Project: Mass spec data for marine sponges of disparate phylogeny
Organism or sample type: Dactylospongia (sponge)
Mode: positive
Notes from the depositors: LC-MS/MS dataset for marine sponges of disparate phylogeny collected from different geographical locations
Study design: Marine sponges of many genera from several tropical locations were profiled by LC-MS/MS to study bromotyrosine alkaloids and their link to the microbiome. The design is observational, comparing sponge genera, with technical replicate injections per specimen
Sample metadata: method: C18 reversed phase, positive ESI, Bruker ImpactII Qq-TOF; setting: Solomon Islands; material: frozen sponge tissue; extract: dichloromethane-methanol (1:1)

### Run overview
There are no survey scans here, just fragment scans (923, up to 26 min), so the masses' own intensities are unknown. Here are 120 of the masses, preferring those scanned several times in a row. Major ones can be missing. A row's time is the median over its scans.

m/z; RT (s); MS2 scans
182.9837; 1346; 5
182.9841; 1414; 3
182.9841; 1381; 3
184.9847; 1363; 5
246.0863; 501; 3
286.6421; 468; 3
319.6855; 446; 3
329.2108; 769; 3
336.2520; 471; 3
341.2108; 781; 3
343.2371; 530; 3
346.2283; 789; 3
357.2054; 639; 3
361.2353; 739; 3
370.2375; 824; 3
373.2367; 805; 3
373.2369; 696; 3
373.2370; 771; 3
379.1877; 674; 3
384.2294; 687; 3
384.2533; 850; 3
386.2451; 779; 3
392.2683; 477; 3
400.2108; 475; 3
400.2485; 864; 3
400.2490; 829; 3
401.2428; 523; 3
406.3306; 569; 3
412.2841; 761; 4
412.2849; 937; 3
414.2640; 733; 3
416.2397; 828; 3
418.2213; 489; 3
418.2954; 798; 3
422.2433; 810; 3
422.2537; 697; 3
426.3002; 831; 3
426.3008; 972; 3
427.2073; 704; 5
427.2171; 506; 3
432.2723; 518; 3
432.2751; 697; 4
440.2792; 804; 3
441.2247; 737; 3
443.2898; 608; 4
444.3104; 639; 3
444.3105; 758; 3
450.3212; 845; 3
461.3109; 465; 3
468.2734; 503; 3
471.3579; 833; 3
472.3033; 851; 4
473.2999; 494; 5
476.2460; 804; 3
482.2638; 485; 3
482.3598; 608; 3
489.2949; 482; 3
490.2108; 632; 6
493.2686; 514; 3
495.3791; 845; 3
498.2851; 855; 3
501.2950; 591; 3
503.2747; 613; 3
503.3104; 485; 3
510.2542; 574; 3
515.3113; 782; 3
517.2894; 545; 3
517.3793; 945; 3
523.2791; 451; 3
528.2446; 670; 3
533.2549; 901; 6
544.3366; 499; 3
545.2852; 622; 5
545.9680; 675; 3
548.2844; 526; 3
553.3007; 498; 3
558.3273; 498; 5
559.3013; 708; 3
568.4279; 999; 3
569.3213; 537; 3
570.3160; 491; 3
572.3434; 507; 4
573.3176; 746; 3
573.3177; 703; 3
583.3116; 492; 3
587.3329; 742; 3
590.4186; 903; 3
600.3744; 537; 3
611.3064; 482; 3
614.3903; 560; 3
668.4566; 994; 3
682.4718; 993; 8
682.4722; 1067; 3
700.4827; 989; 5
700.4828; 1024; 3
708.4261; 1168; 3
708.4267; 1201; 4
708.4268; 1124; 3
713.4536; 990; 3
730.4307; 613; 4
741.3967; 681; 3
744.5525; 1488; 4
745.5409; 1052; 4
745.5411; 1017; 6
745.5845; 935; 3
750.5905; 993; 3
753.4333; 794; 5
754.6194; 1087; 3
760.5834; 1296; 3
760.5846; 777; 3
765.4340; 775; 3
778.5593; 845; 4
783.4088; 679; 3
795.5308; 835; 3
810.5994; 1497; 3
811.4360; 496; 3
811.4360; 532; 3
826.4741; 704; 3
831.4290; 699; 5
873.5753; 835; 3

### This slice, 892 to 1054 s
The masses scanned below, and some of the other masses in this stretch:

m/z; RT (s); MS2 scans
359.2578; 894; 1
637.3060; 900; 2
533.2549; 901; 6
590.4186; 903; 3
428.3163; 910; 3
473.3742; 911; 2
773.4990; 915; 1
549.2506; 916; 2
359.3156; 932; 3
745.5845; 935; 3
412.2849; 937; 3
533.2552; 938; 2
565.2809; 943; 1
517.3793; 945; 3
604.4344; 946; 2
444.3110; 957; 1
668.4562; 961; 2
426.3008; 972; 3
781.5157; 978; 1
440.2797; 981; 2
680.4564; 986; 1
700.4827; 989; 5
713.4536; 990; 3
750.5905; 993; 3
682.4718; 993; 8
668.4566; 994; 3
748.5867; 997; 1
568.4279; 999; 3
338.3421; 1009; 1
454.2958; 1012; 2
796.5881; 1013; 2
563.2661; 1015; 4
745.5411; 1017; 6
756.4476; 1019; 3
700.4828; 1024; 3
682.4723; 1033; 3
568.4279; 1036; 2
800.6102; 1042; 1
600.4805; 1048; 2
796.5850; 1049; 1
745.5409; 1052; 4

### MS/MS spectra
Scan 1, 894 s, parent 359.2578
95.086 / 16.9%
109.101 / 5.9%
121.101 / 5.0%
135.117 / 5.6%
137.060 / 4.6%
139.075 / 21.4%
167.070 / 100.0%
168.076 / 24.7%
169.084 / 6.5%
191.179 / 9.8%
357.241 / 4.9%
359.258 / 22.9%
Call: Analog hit: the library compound | CC(C)=CCCC(C)=CCCC(C)=CCc1c(O)cc(CO)c(C=O)c1O | [M+H-H2O]+ | delta +4.0313 | +H4. Ion formula C23H35O3+. The formula is firmer than the structure.
Peak assignments: 359.258 C23H35O3+ (precursor) | 167.070 C9H11O3+ | 139.075 C8H11O2+ | 137.060 C8H9O2+ | 95.086 C7H11+

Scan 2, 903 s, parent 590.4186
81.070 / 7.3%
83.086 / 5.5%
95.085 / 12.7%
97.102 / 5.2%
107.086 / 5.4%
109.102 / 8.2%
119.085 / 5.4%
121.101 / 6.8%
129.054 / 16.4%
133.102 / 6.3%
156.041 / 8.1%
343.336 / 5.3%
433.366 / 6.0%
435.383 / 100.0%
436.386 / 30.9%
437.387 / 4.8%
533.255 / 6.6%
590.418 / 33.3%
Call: The ion is C31H61NO7P+.
Peak assignments: 590.418 C31H61NO7P+ (precursor) | 435.383 C28H51O3+ | 433.366 C28H49O3+ | 343.336 C25H43+ | 156.041 C3H11NO4P+ | 133.102 C10H13+ | 129.054 C6H9O3+ | 119.085 C9H11+ | 109.102 C8H13+ | 107.086 C8H11+ | 97.102 C7H13+ | 95.085 C7H11+ | 83.086 C6H11+ | 81.070 C6H9+

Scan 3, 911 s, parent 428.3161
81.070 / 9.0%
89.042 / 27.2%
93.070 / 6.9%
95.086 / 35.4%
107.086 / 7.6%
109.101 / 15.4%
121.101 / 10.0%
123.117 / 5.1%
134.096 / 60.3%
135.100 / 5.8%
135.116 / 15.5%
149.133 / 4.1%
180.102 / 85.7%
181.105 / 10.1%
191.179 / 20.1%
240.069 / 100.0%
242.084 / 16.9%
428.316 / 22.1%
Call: Ion formula probably C27H42NO3+.
Peak assignments: 428.316 C27H42NO3+ (precursor) | 180.102 C10H14NO2+ | 149.133 C11H17+ | 134.096 C9H12N+ | 123.117 C9H15+ | 109.101 C8H13+ | 107.086 C8H11+ | 95.086 C7H11+ | 93.070 C7H9+ | 81.070 C6H9+

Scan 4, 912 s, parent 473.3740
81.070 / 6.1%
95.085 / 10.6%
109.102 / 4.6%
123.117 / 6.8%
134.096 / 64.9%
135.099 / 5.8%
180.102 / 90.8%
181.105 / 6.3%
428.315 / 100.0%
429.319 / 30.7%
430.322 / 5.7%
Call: Ion formula probably C29H49N2O3+.
Peak assignments: 428.315 C27H42NO3+ (loss of C2H7N) | 180.102 C10H14NO2+ | 134.096 C9H12N+ | 123.117 C9H15+ | 109.102 C8H13+ | 95.085 C7H11+ | 81.070 C6H9+

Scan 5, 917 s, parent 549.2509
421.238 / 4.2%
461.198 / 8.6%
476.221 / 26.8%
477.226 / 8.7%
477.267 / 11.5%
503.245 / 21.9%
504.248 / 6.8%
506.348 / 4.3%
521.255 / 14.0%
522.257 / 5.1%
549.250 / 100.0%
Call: Likely formula C33H32N4O4 ([M+H]+, ion C33H33N4O4+). A better scan would help confirm this.
Possible structures for C33H32N4O4 [M+H]+ (probability): C=Cc1c(C)c2cc3nc4c5c6nc(cc7[nH]c(cc1[nH]2)c(C)c7CC)C(C)=C6C(=O)OC5(O)C(=O)CCC4C3C: 7% | C=CC1=C(C)c2cc3[nH]c(c4c5[nH]c(cc6nc(cc1n2)C(C)=C6CC)c(C)c5C(=O)OC4=O)C(CCC=O)C3C (in silico): 7% | something else: 86%
Peak assignments: 549.250 C33H33N4O4+ (precursor) | 521.255 C32H33N4O3+ (loss of CO) | 503.245 C32H31N4O2+ (loss of CH2O2) | 477.267 C31H33N4O+ (loss of C2O3) | 476.221 C32H30NO3+ (loss of CH3N3O) | 461.198 C29H25N4O2+ (loss of C4H8O2)

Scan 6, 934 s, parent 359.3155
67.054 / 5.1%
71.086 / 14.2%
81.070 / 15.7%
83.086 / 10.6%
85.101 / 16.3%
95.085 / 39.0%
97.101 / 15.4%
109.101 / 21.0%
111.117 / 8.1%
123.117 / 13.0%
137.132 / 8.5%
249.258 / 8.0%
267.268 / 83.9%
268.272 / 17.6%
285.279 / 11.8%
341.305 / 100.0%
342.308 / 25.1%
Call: [M+H]+ of C21H42O4. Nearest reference: MG 18:0; the fit is partial. The spectrum gives chain length, not branching or attachment site.
Peak assignments: 341.305 C21H41O3+ (loss of H2O) | 285.279 C18H37O2+ (loss of C3H6O2) | 267.268 C18H35O+ (loss of C3H8O3) | 249.258 C18H33+ | 137.132 C10H17+ | 123.117 C9H15+ | 111.117 C8H15+ | 109.101 C8H13+ | 97.101 C7H13+ | 95.085 C7H11+ | 85.101 C6H13+ | 83.086 C6H11+ | 81.070 C6H9+ | 71.086 C5H11+ | 67.054 C5H7+

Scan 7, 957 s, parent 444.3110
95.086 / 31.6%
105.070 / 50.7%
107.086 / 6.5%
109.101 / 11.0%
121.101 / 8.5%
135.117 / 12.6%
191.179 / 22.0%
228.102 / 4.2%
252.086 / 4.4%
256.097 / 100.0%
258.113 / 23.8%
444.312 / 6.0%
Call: Ion formula probably C27H42NO4+. May be an in-source fragment.
Peak assignments: 444.312 C27H42NO4+ (precursor) | 258.113 C15H16NO3+ | 228.102 C14H14NO2+ | 109.101 C8H13+ | 107.086 C8H11+ | 105.070 C8H9+ | 95.086 C7H11+

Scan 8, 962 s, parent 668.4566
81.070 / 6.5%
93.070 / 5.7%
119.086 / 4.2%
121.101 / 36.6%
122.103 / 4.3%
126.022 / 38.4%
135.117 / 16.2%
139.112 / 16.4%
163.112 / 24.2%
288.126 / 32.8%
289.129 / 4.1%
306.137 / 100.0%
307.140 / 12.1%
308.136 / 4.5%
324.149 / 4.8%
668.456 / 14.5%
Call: Low-mass fragments fit 93.070 C7H9+, 81.070 C6H9+.

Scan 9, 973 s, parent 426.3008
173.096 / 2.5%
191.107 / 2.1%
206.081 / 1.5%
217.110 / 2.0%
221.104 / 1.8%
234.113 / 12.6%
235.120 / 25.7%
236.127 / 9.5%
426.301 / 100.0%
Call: Ion formula probably C27H40NO3+.
Peak assignments: 426.301 C27H40NO3+ (precursor) | 236.127 C13H18NO3+ | 234.113 C13H16NO3+ | 206.081 C11H12NO3+ | 191.107 C12H15O2+ | 173.096 C12H13O+

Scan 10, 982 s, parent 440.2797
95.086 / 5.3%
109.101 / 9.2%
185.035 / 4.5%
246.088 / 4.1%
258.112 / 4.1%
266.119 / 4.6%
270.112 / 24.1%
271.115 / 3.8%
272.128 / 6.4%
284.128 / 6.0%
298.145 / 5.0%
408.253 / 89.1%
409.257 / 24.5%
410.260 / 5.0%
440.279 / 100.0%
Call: Candidate ion formulas, none certain: C27H38NO4+, score 0.38. Neutral losses: CH4O to 408.253. Low-mass fragments fit 109.101 C8H13+, 95.086 C7H11+.

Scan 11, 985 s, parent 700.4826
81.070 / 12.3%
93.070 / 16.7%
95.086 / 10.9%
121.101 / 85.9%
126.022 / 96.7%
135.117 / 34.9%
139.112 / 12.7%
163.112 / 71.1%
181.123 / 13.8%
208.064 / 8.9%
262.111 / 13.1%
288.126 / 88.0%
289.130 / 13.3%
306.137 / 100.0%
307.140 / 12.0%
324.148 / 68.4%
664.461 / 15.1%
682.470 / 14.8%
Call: Tentatively CCCCCCCCCCCCCCCCC=CCCC#CCCC(=O)OC(C)CC(O)CCCC(C)(O)CC(=O)NCCS(=O)(=O)O or a related isomer (C38H69NO8S, [M+H]+).
Possible structures for C38H69NO8S [M+H]+ (probability): CCCCCCCCCCCCCCCCC=CCCC#CCCC(=O)OC(C)CC(O)CCCC(C)(O)CC(=O)NCCS(=O)(=O)O: 49% | something else: 51%
Peak assignments: 682.470 C38H68NO7S+ (loss of H2O) | 664.461 C38H66NO6S+ (loss of 2 H2O) | 324.148 C13H26NO6S+ | 306.137 C13H24NO5S+ | 288.126 C13H22NO4S+ | 262.111 C11H20NO4S+ | 208.064 C7H14NO4S+ | 181.123 C11H17O2+ | 163.112 C11H15O+ | 139.112 C9H15O+ | 126.022 C2H8NO3S+ | 95.086 C7H11+ | 93.070 C7H9+ | 81.070 C6H9+

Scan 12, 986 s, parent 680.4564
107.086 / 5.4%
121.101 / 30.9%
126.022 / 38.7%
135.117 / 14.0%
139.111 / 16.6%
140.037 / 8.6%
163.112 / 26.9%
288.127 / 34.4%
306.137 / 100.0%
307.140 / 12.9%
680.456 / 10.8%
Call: Low-mass fragments fit 107.086 C8H11+.

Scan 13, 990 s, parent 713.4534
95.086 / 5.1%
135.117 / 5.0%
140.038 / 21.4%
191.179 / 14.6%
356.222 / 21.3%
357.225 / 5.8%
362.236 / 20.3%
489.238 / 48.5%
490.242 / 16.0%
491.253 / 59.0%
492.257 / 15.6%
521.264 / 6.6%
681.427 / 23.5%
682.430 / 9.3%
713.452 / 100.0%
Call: Neutral losses: CH4O to 681.427. Low-mass fragments fit 95.086 C7H11+.

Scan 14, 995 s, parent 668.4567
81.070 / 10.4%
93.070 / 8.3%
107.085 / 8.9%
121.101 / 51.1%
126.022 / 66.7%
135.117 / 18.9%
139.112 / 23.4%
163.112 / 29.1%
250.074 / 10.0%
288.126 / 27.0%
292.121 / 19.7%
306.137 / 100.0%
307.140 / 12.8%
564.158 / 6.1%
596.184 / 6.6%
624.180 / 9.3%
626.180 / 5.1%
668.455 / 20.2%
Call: Low-mass fragments fit 107.085 C8H11+, 93.070 C7H9+, 81.070 C6H9+.

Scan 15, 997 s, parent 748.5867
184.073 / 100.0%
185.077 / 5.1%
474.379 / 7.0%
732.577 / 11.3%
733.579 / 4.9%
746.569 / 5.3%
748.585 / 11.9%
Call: Level 3: PC 33:0 | C41H82NO8P | [M+H]+. Only the total of carbons and double bonds is known.
Peak assignments: 748.585 C41H83NO8P+ (precursor) | 184.073 C5H15NO4P+

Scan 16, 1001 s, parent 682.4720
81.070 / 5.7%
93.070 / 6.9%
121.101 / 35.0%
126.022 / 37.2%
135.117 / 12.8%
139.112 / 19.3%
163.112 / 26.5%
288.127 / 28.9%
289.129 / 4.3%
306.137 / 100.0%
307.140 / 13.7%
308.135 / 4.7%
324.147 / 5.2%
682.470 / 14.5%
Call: This mass peaks at the same time as that of scan 11, and the two masses fit one molecule, C38H69NO8S, as [M+H]+ there and [M+H-H2O]+ here. So this ion is probably C38H68NO7S+.
Peak assignments: 682.470 C38H68NO7S+ (precursor) | 324.147 C13H26NO6S+ | 306.137 C13H24NO5S+ | 288.127 C13H22NO4S+ | 163.112 C11H15O+ | 139.112 C9H15O+ | 126.022 C2H8NO3S+ | 93.070 C7H9+ | 81.070 C6H9+

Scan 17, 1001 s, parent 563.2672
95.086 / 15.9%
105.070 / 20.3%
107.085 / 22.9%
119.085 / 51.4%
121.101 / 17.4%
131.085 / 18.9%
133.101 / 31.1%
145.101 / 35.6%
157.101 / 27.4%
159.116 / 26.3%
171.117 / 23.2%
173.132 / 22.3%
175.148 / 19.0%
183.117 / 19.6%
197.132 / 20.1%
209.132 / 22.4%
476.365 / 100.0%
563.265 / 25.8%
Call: Ion formula probably C34H35N4O4+. A better scan would help confirm this.
Possible structures for C34H34N4O4 [M+H]+ (probability): C=CC1=C(C)c2cc3[nH]c(cc4nc(cc5[nH]c(cc1n2)c(C)c5CCC(=O)O)C(CCOC=O)=C4C)c(C)c3C=C: 11% | something else: 89%
Peak assignments: 563.265 C34H35N4O4+ (precursor) | 209.132 C16H17+ | 197.132 C15H17+ | 183.117 C14H15+ | 175.148 C13H19+ | 173.132 C13H17+ | 171.117 C13H15+ | 159.116 C12H15+ | 157.101 C12H13+ | 145.101 C11H13+ | 133.101 C10H13+ | 131.085 C10H11+ | 119.085 C9H11+ | 107.085 C8H11+ | 105.070 C8H9+ | 95.086 C7H11+

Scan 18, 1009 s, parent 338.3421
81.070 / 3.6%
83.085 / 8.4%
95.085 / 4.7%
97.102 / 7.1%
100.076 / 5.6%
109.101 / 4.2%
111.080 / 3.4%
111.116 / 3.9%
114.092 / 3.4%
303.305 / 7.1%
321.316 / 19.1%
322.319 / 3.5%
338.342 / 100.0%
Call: Likely formula C22H43NO ([M+H]+, ion C22H44NO+).
Peak assignments: 338.342 C22H44NO+ (precursor) | 321.316 C22H41O+ (loss of NH3) | 303.305 C22H39+ (loss of H2O + NH3) | 114.092 C6H12NO+ | 111.116 C8H15+ | 111.080 C7H11O+ | 109.101 C8H13+ | 100.076 C5H10NO+ | 97.102 C7H13+ | 95.085 C7H11+ | 83.085 C6H11+ | 81.070 C6H9+

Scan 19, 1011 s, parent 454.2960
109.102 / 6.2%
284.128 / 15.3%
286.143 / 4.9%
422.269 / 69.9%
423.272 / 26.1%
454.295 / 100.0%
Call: Likely formula C28H39NO4 ([M+H]+, ion C28H40NO4+).
Peak assignments: 454.295 C28H40NO4+ (precursor) | 422.269 C27H36NO3+ (loss of CH4O) | 286.143 C17H20NO3+ | 284.128 C17H18NO3+ | 109.102 C8H13+

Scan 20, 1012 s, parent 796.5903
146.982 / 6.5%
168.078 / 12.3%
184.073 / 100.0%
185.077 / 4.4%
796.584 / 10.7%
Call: Ion formula probably C45H83NO8P+.
Peak assignments: 796.584 C45H83NO8P+ (precursor) | 184.073 C5H15NO4P+ | 168.078 C5H15NO3P+

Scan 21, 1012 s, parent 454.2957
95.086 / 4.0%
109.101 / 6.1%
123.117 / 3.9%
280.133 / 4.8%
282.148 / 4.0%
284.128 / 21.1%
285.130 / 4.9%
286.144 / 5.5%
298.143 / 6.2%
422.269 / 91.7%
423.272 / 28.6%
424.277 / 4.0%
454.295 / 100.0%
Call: Likely formula C28H39NO4 ([M+H]+, ion C28H40NO4+).
Peak assignments: 454.295 C28H40NO4+ (precursor) | 422.269 C27H36NO3+ (loss of CH4O) | 298.143 C18H20NO3+ | 286.144 C17H20NO3+ | 284.128 C17H18NO3+ | 282.148 C18H20NO2+ | 280.133 C18H18NO2+ | 123.117 C9H15+ | 109.101 C8H13+ | 95.086 C7H11+

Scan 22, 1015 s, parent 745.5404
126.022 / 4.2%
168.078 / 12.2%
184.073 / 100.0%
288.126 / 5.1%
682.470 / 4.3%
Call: Candidate ion formulas, none certain: C40H79N2O6P2+, score 0.09.

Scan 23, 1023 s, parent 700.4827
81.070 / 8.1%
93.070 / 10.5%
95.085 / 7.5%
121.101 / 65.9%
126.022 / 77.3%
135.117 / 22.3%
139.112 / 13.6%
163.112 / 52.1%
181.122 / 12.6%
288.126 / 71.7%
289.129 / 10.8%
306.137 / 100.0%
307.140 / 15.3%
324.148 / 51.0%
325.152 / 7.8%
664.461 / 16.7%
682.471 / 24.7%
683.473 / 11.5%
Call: Tentatively CCCCCCCCCCCCCCCCC=CCCC#CCCC(=O)OC(C)CC(O)CCCC(C)(O)CC(=O)NCCS(=O)(=O)O or a related isomer (C38H69NO8S, [M+H]+).
Possible structures for C38H69NO8S [M+H]+ (probability): CCCCCCCCCCCCCCCCC=CCCC#CCCC(=O)OC(C)CC(O)CCCC(C)(O)CC(=O)NCCS(=O)(=O)O: 49% | something else: 51%
Peak assignments: 682.471 C38H68NO7S+ (loss of H2O) | 664.461 C38H66NO6S+ (loss of 2 H2O) | 324.148 C13H26NO6S+ | 306.137 C13H24NO5S+ | 288.126 C13H22NO4S+ | 181.122 C11H17O2+ | 163.112 C11H15O+ | 139.112 C9H15O+ | 126.022 C2H8NO3S+ | 95.085 C7H11+ | 93.070 C7H9+ | 81.070 C6H9+

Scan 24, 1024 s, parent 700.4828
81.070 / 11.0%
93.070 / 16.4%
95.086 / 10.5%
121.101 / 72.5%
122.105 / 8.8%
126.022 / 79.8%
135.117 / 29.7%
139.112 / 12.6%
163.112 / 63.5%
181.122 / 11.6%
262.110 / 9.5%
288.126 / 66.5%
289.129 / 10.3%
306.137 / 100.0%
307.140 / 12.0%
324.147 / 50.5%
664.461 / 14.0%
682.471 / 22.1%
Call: Tentatively CCCCCCCCCCCCCCCCC=CCCC#CCCC(=O)OC(C)CC(O)CCCC(C)(O)CC(=O)NCCS(=O)(=O)O or a related isomer (C38H69NO8S, [M+H]+).
Possible structures for C38H69NO8S [M+H]+ (probability): CCCCCCCCCCCCCCCCC=CCCC#CCCC(=O)OC(C)CC(O)CCCC(C)(O)CC(=O)NCCS(=O)(=O)O: 49% | something else: 51%
Peak assignments: 682.471 C38H68NO7S+ (loss of H2O) | 664.461 C38H66NO6S+ (loss of 2 H2O) | 324.147 C13H26NO6S+ | 306.137 C13H24NO5S+ | 288.126 C13H22NO4S+ | 262.110 C11H20NO4S+ | 181.122 C11H17O2+ | 163.112 C11H15O+ | 139.112 C9H15O+ | 126.022 C2H8NO3S+ | 95.086 C7H11+ | 93.070 C7H9+ | 81.070 C6H9+

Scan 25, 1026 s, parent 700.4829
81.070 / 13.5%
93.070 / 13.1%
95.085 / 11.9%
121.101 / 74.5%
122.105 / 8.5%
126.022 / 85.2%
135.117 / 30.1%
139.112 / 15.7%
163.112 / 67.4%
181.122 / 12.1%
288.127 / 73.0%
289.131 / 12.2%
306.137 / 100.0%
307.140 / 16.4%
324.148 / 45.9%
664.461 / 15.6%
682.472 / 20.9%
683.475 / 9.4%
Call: Tentatively CCCCCCCCCCCCCCCCC=CCCC#CCCC(=O)OC(C)CC(O)CCCC(C)(O)CC(=O)NCCS(=O)(=O)O or a related isomer (C38H69NO8S, [M+H]+).
Possible structures for C38H69NO8S [M+H]+ (probability): CCCCCCCCCCCCCCCCC=CCCC#CCCC(=O)OC(C)CC(O)CCCC(C)(O)CC(=O)NCCS(=O)(=O)O: 49% | something else: 51%
Peak assignments: 682.472 C38H68NO7S+ (loss of H2O) | 664.461 C38H66NO6S+ (loss of 2 H2O) | 324.148 C13H26NO6S+ | 306.137 C13H24NO5S+ | 288.127 C13H22NO4S+ | 181.122 C11H17O2+ | 163.112 C11H15O+ | 139.112 C9H15O+ | 126.022 C2H8NO3S+ | 95.085 C7H11+ | 93.070 C7H9+ | 81.070 C6H9+

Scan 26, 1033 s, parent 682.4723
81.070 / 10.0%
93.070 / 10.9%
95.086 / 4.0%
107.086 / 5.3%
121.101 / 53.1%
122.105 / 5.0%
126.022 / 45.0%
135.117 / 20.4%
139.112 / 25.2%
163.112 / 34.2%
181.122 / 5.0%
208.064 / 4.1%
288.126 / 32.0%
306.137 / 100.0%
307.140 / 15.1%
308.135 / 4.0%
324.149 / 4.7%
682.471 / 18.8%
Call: Ion formula probably C38H68NO7S+.
Peak assignments: 682.471 C38H68NO7S+ (precursor) | 324.149 C13H26NO6S+ | 306.137 C13H24NO5S+ | 288.126 C13H22NO4S+ | 208.064 C7H14NO4S+ | 181.122 C11H17O2+ | 163.112 C11H15O+ | 139.112 C9H15O+ | 126.022 C2H8NO3S+ | 107.086 C8H11+ | 95.086 C7H11+ | 93.070 C7H9+ | 81.070 C6H9+

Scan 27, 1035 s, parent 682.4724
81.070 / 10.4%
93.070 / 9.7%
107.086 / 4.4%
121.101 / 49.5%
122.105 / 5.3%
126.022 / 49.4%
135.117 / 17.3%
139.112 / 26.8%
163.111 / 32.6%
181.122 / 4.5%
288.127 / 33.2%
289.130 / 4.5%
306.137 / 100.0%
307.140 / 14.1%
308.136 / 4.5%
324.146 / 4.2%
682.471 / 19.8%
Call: Ion formula probably C38H68NO7S+.
Peak assignments: 682.471 C38H68NO7S+ (precursor) | 306.137 C13H24NO5S+ | 288.127 C13H22NO4S+ | 181.122 C11H17O2+ | 163.111 C11H15O+ | 139.112 C9H15O+ | 126.022 C2H8NO3S+ | 107.086 C8H11+ | 93.070 C7H9+ | 81.070 C6H9+

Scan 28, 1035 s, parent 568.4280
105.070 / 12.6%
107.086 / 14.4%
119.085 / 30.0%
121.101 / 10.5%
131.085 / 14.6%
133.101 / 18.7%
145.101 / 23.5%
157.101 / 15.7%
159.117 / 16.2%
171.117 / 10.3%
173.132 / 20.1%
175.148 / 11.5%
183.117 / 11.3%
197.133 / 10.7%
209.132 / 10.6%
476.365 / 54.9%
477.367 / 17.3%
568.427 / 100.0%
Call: Candidate ion formulas, none certain: C36H59NO2P+, score 0.08. Low-mass fragments fit 173.132 C13H17+, 171.117 C13H15+, 159.117 C12H15+, 157.101 C12H13+, 145.101 C11H13+, 133.101 C10H13+, 131.085 C10H11+, 119.085 C9H11+, 107.086 C8H11+, 105.070 C8H9+.

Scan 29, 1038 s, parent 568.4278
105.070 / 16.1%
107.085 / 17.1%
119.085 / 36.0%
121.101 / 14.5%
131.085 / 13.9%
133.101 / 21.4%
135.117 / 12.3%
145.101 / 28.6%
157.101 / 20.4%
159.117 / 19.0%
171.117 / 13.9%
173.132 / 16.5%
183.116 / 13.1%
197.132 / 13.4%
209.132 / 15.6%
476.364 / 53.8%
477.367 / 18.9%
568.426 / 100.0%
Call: Candidate ion formulas, none certain: C36H59NO2P+, score 0.09. Low-mass fragments fit 173.132 C13H17+, 171.117 C13H15+, 159.117 C12H15+, 157.101 C12H13+, 145.101 C11H13+, 133.101 C10H13+, 131.085 C10H11+, 119.085 C9H11+, 107.085 C8H11+, 105.070 C8H9+.

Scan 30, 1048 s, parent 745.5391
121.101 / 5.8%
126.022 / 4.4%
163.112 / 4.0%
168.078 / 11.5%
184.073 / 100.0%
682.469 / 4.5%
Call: Candidate ion formulas, none certain: C40H79N2O6P2+, score 0.10.

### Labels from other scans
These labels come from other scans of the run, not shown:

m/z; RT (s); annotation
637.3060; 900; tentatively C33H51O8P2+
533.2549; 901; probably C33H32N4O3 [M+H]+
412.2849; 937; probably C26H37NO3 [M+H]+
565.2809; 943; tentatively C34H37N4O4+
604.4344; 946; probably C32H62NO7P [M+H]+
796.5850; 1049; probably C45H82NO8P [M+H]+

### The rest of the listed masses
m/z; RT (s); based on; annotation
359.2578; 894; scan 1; C23H35O3+
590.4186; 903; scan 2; C31H61NO7P+
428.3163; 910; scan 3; tentatively C27H42NO3+
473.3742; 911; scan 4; tentatively C29H49N2O3+
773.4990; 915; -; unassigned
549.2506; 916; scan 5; probably C33H32N4O4 [M+H]+
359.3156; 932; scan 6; tentatively MG 18:0 or an isomer, C21H42O4 [M+H]+
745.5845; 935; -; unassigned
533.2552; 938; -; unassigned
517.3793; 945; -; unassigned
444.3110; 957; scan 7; tentatively C27H42NO4+
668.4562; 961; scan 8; unassigned
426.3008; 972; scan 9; tentatively C27H40NO3+
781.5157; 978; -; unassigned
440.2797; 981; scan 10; unassigned
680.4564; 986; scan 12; unassigned
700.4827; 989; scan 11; tentatively CCCCCCCCCCCCCCCCC=CCCC#CCCC(=O)OC(C)CC(O)CCCC(C)(O)CC(=O)NCCS(=O)(=O)O or an isomer, C38H69NO8S [M+H]+
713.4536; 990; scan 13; unassigned
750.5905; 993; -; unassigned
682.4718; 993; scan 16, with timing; probably [M+H-H2O]+ of the molecule that gives 700.4827 (C38H69NO8S)
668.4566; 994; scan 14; unassigned
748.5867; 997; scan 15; PC 33:0, C41H82NO8P [M+H]+
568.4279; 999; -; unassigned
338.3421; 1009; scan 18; probably C22H43NO [M+H]+
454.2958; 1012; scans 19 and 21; probably C28H39NO4 [M+H]+
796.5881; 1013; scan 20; tentatively C45H83NO8P+
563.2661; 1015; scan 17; tentatively C34H35N4O4+
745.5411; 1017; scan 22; unassigned
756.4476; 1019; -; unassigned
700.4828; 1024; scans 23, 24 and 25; tentatively CCCCCCCCCCCCCCCCC=CCCC#CCCC(=O)OC(C)CC(O)CCCC(C)(O)CC(=O)NCCS(=O)(=O)O or an isomer, C38H69NO8S [M+H]+
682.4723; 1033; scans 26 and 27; tentatively C38H68NO7S+
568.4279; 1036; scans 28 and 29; unassigned
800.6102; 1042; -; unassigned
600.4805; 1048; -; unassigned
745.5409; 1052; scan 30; unassigned

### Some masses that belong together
- At 989 s, 2 masses probably come from one molecule, tentatively CCCCCCCCCCCCCCCCC=CCCC#CCCC(=O)OC(C)CC(O)CCCC(C)(O)CC(=O)NCCS(=O)(=O)O or an isomer (C38H69NO8S): 700.4827 [M+H]+ and 682.4718 [M+H-H2O]+.